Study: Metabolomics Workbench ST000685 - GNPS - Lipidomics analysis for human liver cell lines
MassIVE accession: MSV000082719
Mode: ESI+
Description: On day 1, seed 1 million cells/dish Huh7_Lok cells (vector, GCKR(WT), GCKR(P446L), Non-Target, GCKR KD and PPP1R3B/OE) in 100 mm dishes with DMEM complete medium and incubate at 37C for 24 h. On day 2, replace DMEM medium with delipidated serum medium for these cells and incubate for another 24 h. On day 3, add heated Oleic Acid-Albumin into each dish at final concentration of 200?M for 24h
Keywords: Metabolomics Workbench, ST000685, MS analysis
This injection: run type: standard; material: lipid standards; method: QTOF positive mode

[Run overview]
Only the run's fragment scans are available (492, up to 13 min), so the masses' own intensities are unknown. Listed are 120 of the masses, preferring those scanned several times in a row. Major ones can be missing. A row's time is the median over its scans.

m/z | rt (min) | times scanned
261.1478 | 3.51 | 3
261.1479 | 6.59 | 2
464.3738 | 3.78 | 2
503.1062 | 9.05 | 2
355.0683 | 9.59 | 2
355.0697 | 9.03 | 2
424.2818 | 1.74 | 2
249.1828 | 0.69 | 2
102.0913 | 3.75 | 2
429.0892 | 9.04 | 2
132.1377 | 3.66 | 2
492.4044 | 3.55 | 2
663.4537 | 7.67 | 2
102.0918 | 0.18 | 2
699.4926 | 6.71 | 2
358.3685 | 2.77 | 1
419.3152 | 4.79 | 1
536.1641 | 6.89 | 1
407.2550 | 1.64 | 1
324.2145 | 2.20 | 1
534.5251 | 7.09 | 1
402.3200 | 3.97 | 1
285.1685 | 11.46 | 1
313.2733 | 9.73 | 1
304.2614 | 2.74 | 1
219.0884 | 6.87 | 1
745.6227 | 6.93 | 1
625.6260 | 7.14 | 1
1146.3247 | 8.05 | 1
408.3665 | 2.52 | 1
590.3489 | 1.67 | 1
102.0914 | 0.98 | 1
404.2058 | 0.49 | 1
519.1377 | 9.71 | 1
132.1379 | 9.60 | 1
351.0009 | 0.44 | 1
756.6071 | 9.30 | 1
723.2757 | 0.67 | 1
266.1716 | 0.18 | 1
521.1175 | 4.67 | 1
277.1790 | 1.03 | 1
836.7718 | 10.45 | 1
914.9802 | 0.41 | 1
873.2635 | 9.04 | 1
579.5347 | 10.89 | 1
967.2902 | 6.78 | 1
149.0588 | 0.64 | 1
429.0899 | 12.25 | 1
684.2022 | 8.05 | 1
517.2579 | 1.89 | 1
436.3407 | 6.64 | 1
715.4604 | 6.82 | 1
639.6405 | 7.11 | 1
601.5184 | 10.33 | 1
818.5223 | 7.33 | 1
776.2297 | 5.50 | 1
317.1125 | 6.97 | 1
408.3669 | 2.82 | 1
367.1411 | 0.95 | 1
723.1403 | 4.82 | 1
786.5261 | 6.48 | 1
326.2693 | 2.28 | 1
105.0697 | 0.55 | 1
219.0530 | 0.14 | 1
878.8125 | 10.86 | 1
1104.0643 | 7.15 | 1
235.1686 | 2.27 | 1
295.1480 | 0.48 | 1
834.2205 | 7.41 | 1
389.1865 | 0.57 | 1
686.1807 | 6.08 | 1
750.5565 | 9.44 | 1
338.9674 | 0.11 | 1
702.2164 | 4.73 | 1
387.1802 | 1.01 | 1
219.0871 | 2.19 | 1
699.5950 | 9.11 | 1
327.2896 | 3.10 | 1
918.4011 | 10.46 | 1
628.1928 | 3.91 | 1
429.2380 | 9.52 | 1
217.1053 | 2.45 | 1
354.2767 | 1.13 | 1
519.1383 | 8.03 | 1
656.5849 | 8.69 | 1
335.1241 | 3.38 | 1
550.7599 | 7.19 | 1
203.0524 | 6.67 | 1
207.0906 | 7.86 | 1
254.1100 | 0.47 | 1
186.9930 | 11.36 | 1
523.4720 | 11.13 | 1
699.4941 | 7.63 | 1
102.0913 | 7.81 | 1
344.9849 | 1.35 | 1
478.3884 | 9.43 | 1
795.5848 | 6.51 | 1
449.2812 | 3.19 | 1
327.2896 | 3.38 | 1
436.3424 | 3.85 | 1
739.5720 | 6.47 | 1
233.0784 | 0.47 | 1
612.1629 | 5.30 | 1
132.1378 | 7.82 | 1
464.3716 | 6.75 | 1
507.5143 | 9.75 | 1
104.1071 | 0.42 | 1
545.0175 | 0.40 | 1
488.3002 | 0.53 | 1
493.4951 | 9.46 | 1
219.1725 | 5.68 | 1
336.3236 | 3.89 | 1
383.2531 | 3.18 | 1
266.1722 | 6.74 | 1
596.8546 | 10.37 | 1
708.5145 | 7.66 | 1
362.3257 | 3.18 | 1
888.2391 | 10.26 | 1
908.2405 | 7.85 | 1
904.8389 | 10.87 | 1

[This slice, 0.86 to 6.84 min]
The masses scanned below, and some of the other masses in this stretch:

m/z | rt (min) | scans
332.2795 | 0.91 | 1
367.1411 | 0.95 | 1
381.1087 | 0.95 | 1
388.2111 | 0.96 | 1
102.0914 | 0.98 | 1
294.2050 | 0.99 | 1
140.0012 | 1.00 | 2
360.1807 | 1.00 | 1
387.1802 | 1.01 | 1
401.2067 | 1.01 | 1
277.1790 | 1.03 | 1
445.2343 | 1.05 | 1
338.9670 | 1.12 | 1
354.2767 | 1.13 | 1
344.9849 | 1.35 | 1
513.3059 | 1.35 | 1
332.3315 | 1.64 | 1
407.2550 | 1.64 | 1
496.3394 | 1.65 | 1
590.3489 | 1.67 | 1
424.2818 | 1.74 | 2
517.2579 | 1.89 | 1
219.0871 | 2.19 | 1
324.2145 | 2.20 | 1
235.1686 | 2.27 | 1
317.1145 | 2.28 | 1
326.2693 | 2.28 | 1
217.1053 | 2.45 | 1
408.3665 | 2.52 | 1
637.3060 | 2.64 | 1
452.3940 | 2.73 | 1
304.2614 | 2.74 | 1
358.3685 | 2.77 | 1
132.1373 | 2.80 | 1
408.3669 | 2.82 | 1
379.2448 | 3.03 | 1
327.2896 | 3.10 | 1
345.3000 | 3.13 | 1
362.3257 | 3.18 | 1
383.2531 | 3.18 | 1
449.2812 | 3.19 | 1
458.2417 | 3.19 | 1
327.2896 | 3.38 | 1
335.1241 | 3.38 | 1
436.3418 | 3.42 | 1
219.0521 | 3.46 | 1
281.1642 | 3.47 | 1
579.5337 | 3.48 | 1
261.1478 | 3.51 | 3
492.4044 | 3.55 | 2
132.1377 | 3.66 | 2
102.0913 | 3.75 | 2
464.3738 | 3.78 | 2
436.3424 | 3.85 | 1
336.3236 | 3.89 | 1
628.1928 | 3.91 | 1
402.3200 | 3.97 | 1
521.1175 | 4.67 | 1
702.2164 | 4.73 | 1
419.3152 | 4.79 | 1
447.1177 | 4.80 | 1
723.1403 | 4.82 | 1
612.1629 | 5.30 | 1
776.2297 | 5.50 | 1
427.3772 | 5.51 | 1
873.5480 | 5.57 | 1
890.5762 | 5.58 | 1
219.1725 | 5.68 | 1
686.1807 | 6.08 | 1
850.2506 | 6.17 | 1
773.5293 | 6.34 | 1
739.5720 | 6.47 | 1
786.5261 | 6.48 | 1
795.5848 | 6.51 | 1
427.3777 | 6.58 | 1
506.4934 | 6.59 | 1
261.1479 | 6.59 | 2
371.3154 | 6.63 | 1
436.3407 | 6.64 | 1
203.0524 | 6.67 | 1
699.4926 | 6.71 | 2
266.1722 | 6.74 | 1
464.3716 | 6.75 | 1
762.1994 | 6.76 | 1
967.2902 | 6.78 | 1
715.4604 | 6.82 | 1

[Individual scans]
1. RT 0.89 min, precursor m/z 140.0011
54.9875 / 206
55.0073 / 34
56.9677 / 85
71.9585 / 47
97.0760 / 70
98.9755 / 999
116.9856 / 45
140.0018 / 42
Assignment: Reads as inorganic or metal-containing ion. (p = 0.80)

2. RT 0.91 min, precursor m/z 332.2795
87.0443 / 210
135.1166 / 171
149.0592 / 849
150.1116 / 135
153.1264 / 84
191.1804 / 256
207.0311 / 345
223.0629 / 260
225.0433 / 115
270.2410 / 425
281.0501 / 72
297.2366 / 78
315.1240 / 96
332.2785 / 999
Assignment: Low-mass fragments fit 150.1116 C6H16NO3+, 87.0443 C4H7O2+.

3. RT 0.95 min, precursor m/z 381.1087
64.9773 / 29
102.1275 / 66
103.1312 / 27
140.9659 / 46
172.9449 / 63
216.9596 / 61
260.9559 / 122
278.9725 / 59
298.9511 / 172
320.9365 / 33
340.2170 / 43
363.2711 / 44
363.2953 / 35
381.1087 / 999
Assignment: Ion formula C20H22KO5+; adduct and structure open. This ion alone may not settle the call.

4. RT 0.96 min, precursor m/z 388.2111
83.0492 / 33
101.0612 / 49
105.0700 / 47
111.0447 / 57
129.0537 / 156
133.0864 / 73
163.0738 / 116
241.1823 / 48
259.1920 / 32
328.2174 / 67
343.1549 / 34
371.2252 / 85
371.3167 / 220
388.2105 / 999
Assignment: Tentative composition C22H30NO5+. This spectrum alone may not be enough to confirm it. (p = 0.56).
Fragment ions:
  83.0492 = C5H7O+
  105.0700 = C8H9+
  111.0447 = C6H7O2+
  129.0537 = C6H9O3+
  163.0738 = C10H11O2+
  343.1549 = C20H23O5+
  388.2105 = precursor

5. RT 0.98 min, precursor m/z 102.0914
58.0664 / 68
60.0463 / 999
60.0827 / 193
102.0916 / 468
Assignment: Tentative composition C5H12NO+.

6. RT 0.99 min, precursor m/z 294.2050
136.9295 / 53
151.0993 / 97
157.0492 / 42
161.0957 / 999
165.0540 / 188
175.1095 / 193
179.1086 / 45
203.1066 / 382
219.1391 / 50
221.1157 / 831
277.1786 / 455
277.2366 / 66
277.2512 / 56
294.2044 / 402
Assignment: Ion formula C17H28NO3+; adduct and structure open. (p = 1.00).
Fragment ions:
  161.0957 = C11H13O+
  165.0540 = C9H9O3+
  221.1157 = C13H17O3+
  277.1786 = C17H25O3+
  294.2044 = precursor

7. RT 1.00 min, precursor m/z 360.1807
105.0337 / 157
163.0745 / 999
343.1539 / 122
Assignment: [M+NH4]+ of C20H22O5; a weak lead is Di(propylene glycol) dibenzoate, CC(COCC(C)OC(=O)c1ccccc1)OC(=O)c1ccccc1 or something close to it. (p = 0.64).
Fragment ions:
  105.0337 = C7H5O+
  163.0745 = C10H11O2+
  343.1539 = C20H23O5+
Structure candidates for C20H22O5 [M+NH4]+, most likely first:
  Di(propylene glycol) dibenzoate, CC(COCC(C)OC(=O)c1ccccc1)OC(=O)c1ccccc1, p=0.29
  2-(2-benzoyloxypropoxy)propyl benzoate, CC(COC(=O)c1ccccc1)OCC(C)OC(=O)c1ccccc1, p=0.10
  2-(1-benzoyloxypropan-2-yloxy)propyl benzoate, CC(COC(=O)c1ccccc1)OC(C)COC(=O)c1ccccc1, p=0.08
  3-(3-benzoyloxypropoxy)propyl benzoate, O=C(OCCCOCCCOC(=O)c1ccccc1)c1ccccc1, p=0.07
  not listed, p=0.46

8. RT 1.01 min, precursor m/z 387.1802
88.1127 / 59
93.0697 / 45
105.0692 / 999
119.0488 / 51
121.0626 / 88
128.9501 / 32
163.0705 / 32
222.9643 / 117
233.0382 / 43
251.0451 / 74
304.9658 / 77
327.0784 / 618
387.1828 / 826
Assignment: Low-mass fragments fit 105.0692 C8H9+, 88.1127 C5H14N+.

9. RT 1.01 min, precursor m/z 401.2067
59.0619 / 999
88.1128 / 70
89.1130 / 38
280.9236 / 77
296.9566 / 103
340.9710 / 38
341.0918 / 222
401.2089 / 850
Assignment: Ion formula C22H29N2O5+; adduct and structure open. This ion alone may not settle the call.

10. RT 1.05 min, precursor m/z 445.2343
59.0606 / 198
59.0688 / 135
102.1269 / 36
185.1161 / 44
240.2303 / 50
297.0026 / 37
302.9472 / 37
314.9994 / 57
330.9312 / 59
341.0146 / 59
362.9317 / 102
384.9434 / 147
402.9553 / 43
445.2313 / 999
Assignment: Low-mass fragments fit 102.1269 C6H16N+, 59.0606 C2H7N2+.

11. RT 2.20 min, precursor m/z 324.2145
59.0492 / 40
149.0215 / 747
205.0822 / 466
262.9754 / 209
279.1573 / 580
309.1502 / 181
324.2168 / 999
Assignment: Mass differences fit C2H7N to 279.1573. Low-mass fragments fit 59.0492 C3H7O+.

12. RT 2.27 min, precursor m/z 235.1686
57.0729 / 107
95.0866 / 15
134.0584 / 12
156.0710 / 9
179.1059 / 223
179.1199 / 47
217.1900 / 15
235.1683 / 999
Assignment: C15H23O2+; most likely C15H22O2 as [M+H]+. No structure assigned. This scan alone may not settle the call. (p = 0.72).
Fragment ions:
  179.1059 = C11H15O2+
  235.1683 = precursor
Structure candidates for C15H22O2 [M+H]+, most likely first:
  3,5-Ditert-butyl-4-hydroxybenzaldehyde, CC(C)(C)c1cc(C=O)cc(C(C)(C)C)c1O, p=0.26
  3,5-Di-tert-butylsalicylaldehyde, CC(C)(C)c1cc(C=O)c(O)c(C(C)(C)C)c1, p=0.04
  butan-2-yl 4-tert-butylbenzoate, CCC(C)OC(=O)c1ccc(C(C)(C)C)cc1, p=0.03
  butyl 3-tert-butylbenzoate, CCCCOC(=O)c1cccc(C(C)(C)C)c1, p=0.03
  not listed, p=0.64

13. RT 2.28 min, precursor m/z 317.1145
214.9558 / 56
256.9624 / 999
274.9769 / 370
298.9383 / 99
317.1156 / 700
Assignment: Tentative composition C19H18NaO3+. This ion alone may not settle the call. Some main peaks are unassigned, so the spectrum may be mixed.

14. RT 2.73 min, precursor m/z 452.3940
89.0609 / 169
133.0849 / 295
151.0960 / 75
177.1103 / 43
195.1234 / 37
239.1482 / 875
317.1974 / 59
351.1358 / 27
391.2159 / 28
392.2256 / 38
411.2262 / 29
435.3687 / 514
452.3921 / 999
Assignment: C24H54NO6+; most likely C24H50O6 as [M+NH4]+. No structure assigned. (p = 0.98). Class: Organooxygen compounds.
Fragment ions:
  151.0960 = C6H15O4+
  195.1234 = C8H19O5+
  239.1482 = C10H23O6+
  435.3687 = C24H51O6+
  452.3921 = precursor
Structure candidates for C24H50O6 [M+NH4]+, most likely first:
  CCCCCCCCCCCCCCOCCOCCOCCOCCOCCO, p=0.43
  CCCCCCCCCCCCC(C)OCCOCCOCCOCCOCCO (in silico), p=0.05
  not listed, p=0.52

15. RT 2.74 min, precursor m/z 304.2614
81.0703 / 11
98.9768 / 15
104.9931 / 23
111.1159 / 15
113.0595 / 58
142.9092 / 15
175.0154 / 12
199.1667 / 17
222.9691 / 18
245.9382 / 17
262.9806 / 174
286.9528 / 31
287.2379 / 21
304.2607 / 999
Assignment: Ion formula C18H35NNaO+; adduct and structure open. This ion alone may not settle the call.

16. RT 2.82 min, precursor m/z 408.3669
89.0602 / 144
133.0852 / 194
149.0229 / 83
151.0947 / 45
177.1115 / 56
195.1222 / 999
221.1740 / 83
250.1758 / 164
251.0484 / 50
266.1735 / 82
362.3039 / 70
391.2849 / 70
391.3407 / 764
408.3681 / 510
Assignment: C22H50NO5+; most likely C22H46O5 as [M+NH4]+. No structure assigned. (p = 0.94). Class: Organooxygen compounds.
Fragment ions:
  151.0947 = C6H15O4+
  195.1222 = C8H19O5+
  221.1740 = C11H25O4+
  391.3407 = C22H47O5+
  408.3681 = precursor
Structure candidates for C22H46O5 [M+NH4]+, most likely first:
  2-[2-[2-(2-tetradecoxyethoxy)ethoxy]ethoxy]ethanol, CCCCCCCCCCCCCCOCCOCCOCCOCCO, p=0.50
  not listed, p=0.50

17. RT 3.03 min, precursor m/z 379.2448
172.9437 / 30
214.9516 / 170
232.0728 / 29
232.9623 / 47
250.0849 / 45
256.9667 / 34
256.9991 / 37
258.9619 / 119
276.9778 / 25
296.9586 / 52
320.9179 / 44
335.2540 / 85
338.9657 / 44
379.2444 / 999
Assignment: Mass differences fit CO2 to 335.2540.

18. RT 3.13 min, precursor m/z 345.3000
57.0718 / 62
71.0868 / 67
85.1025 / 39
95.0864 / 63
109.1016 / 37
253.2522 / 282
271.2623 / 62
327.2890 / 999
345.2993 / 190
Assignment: Ion formula C20H41O4+; adduct and structure open. (p = 1.00). Class: Glycerolipids.
Fragment ions:
  95.0864 = C7H11+
  253.2522 = C17H33O+
  271.2623 = C17H35O2+
  327.2890 = C20H39O3+
  345.2993 = precursor

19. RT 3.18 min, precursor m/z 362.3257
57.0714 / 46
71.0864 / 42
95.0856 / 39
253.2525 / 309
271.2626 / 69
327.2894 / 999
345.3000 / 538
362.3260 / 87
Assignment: Probably MG 17:0, C20H40O4, as [M+NH4]+. (p = 0.83).
Fragment ions:
  71.0864 = C5H11+
  253.2525 = C17H33O+
  271.2626 = C17H35O2+
  327.2894 = C20H39O3+
  345.3000 = C20H41O4+
  362.3260 = precursor

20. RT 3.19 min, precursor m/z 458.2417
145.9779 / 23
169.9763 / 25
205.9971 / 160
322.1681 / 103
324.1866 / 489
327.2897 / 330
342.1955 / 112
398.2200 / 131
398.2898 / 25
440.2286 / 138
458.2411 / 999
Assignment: Mass differences fit H2O to 440.2286, C2H4O2 to 398.2200.

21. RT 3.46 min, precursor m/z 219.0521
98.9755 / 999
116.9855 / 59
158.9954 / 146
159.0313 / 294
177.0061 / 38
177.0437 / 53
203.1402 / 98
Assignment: Reads as metal adduct ion. (p = 0.60)

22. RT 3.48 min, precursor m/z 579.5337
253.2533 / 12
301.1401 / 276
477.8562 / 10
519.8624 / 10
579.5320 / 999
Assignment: Formula candidates: C37H71O4+ 0.67.

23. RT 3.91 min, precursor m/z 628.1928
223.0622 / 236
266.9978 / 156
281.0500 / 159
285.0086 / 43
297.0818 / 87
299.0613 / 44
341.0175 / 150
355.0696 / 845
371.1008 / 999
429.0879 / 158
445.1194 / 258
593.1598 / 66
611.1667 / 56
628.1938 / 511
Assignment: Unknown.

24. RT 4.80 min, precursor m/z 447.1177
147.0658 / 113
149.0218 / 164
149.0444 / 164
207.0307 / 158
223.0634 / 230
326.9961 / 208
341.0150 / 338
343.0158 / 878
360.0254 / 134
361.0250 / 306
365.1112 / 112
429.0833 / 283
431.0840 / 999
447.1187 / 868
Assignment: Reads as metal adduct ion. (p = 0.56)

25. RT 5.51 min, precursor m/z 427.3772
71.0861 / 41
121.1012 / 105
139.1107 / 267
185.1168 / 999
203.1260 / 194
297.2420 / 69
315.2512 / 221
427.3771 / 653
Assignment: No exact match. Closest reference: Bis(2-ethylhexyl) nonanedioate, CCCCC(CC)COC(=O)CCCCCCCC(=O)OCC(CC)CCCC ([M+H]+ 413.3625), shifted by +14.0157 (+CH2). Ion C26H51O4+, neutral C26H50O4. Treat the relationship as a lead only.
Fragment ions:
  71.0861 = C5H11+
  121.1012 = C9H13+
  139.1107 = C9H15O+
  185.1168 = C10H17O3+
  427.3771 = precursor

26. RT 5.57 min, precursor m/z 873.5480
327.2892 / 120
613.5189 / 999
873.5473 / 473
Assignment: Lipid PI 37:4 (C46H81O13P, [M+H]+); chains and positions are not fixed. (p = 1.00).
Fragment ions:
  327.2892 = C20H39O3+
  613.5189 = C40H69O4+
  873.5473 = precursor

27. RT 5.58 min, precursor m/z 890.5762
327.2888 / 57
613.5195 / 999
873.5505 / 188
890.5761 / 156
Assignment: Elutes with scan 26, and the two masses fit one molecule, C46H81O13P, as [M+H]+ there and [M+NH4]+ here. So this ion is probably C46H85NO13P+.
Fragment ions:
  327.2888 = C20H39O3+
  873.5505 = C46H82O13P+
  890.5761 = precursor

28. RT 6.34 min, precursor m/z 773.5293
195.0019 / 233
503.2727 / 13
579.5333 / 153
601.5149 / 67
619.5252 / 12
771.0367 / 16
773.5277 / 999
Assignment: C40H79NaO10P+; most likely C40H79O10P as [M+Na]+. No structure assigned. (p = 0.93). Class: Glycerophospholipids.
Fragment ions:
  195.0019 = C3H9NaO6P+
  503.2727 = C23H45NaO8P+
  773.5277 = precursor

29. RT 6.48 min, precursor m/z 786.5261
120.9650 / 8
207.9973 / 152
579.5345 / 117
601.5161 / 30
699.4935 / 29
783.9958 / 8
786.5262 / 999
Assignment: C40H78NNaO10P+; most likely C40H78NO10P as [M+Na]+. No structure assigned. (p = 0.97). Class: Glycerophospholipids.
Fragment ions:
  207.9973 = C3H8NNaO6P+
  786.5262 = precursor

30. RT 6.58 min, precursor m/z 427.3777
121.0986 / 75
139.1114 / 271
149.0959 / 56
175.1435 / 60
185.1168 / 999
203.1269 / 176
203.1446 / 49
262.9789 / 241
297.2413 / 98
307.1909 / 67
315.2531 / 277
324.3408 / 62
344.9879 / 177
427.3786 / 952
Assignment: C26H51O4+; most likely C26H50O4 as [M+H]+. No structure assigned. (p = 0.95). Class: Fatty Acyls.
Fragment ions:
  139.1114 = C9H15O+
  149.0959 = C10H13O+
  185.1168 = C10H17O3+
  203.1269 = C10H19O4+
  297.2413 = C18H33O3+
  315.2531 = C18H35O4+
  427.3786 = precursor
Structure candidates for C26H50O4 [M+H]+, most likely first:
  bis (2ethylhexyl) sebacate, CCCCC(CC)COC(=O)CCCCCCCCC(=O)OCC(CC)CCCC, p=0.07
  Dioctyl sebacate, CCCCCCCCOC(=O)CCCCCCCCC(=O)OCCCCCCCC, p=0.06
  not listed, p=0.87

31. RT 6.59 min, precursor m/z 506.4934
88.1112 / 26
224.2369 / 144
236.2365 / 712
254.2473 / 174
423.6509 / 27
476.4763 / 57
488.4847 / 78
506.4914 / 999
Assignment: Ion formula C33H64NO2+; adduct and structure open. (p = 1.00). Class: Sphingolipids.
Fragment ions:
  224.2369 = C15H30N+
  236.2365 = C16H30N+
  254.2473 = C16H32NO+
  506.4914 = precursor

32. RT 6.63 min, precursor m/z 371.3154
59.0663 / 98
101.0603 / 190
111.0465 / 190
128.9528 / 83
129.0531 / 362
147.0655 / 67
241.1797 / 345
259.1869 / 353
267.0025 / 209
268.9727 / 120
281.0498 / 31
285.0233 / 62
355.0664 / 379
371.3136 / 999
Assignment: Ion formula C22H43O4+; adduct and structure open. This scan alone may not settle the call.

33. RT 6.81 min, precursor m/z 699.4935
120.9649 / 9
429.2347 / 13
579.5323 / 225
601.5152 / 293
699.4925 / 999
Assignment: C37H73NaO8P+; most likely C37H73O8P as [M+Na]+. No structure assigned. (p = 0.99). Class: Glycerophospholipids.
Fragment ions:
  429.2347 = C20H39NaO6P+
  579.5323 = C35H72NaO4+
  601.5152 = C37H70NaO4+
  699.4925 = precursor

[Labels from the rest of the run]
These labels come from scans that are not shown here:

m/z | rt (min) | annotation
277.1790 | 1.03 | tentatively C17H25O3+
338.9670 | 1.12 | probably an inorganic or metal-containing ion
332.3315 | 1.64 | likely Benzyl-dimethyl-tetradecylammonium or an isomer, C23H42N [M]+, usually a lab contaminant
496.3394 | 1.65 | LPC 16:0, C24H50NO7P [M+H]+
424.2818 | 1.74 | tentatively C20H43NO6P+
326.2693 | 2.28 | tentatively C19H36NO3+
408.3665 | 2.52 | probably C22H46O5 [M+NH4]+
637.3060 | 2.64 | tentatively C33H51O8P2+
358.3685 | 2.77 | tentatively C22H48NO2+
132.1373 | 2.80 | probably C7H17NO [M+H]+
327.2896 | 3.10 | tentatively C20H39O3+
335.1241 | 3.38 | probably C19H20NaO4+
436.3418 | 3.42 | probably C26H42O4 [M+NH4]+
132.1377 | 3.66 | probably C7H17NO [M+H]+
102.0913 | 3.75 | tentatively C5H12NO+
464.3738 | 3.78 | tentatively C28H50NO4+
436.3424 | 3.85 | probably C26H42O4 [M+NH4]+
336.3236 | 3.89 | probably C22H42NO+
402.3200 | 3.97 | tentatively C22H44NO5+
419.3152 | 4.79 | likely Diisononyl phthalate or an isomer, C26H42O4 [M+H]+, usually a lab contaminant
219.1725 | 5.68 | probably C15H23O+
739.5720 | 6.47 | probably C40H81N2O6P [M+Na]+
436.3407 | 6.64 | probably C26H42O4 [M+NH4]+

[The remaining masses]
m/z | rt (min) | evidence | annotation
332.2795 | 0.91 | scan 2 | unlabelled
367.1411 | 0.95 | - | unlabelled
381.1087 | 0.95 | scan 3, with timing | probably [M+K]+ of the molecule that gives 360.1807 (tentatively Di(propylene glycol) dibenzoate or an isomer), usually a lab contaminant
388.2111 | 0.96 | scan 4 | tentatively C22H30NO5+
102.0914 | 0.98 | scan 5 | tentatively C5H12NO+
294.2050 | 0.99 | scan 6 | C17H28NO3+
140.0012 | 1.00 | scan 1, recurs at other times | probably an inorganic or metal-containing ion (perhaps background, or a peak's tail)
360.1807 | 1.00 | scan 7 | tentatively Di(propylene glycol) dibenzoate or an isomer, C20H22O5 [M+NH4]+, usually a lab contaminant
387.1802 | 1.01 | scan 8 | unlabelled
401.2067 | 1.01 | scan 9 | probably C22H29N2O5+
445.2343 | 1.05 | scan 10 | unlabelled
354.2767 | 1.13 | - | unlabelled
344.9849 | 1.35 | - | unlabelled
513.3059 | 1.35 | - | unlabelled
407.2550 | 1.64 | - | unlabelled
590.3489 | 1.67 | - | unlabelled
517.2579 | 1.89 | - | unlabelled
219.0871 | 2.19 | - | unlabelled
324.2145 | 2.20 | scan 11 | unlabelled
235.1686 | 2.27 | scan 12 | probably C15H22O2 [M+H]+
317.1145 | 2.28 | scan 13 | tentatively C19H18NaO3+ (the spectrum may be mixed)
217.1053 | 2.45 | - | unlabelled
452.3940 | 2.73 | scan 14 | probably C24H50O6 [M+NH4]+
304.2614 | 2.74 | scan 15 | probably C18H35NNaO+
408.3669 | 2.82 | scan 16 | probably C22H46O5 [M+NH4]+
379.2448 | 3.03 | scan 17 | unlabelled
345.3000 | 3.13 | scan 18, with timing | probably [M+H]+ of the molecule that gives 362.3257 (likely MG 17:0)
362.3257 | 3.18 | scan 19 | likely MG 17:0, C20H40O4 [M+NH4]+
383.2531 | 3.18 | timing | probably [M+K]+ of the molecule that gives 362.3257 (likely MG 17:0)
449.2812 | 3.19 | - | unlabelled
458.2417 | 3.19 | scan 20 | unlabelled
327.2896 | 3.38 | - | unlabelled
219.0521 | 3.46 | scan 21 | probably a metal adduct ion
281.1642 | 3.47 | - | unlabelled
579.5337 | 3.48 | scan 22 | unlabelled
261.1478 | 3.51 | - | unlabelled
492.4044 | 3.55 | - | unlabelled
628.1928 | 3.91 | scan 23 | unlabelled
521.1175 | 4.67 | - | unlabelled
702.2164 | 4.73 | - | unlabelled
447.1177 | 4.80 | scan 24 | probably a metal adduct ion
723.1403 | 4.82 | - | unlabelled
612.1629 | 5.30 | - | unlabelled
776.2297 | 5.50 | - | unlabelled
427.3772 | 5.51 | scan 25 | probably C26H50O4 [M+H]+
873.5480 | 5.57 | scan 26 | PI 37:4, C46H81O13P [M+H]+
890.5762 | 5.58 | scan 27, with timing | probably [M+NH4]+ of the molecule that gives 873.5480 (PI 37:4)
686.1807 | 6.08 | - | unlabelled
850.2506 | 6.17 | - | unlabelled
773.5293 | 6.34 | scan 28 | probably C40H79O10P [M+Na]+
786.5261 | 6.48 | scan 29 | probably C40H78NO10P [M+Na]+
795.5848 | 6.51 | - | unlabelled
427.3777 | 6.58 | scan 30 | probably C26H50O4 [M+H]+
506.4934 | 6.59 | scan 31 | C33H64NO2+
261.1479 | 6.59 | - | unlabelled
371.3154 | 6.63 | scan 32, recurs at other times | probably C22H43O4+ (perhaps background, or a peak's tail)
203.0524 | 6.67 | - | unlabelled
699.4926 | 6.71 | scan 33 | probably C37H73O8P [M+Na]+
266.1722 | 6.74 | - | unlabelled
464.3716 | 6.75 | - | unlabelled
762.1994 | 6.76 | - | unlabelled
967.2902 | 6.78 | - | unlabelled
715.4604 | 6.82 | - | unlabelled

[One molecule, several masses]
- At 1.00 min, 2 masses probably come from one molecule, tentatively Di(propylene glycol) dibenzoate or an isomer (C20H22O5), usually a lab contaminant: 360.1807 [M+NH4]+ and 381.1087 [M+K]+.
- At 3.18 min, 3 masses probably come from one molecule, likely MG 17:0 (C20H40O4): 362.3257 [M+NH4]+, 345.3000 [M+H]+ and 383.2531 [M+K]+.
- At 5.57 min, 2 masses probably come from one molecule, PI 37:4 (C46H81O13P): 873.5480 [M+H]+ and 890.5762 [M+NH4]+.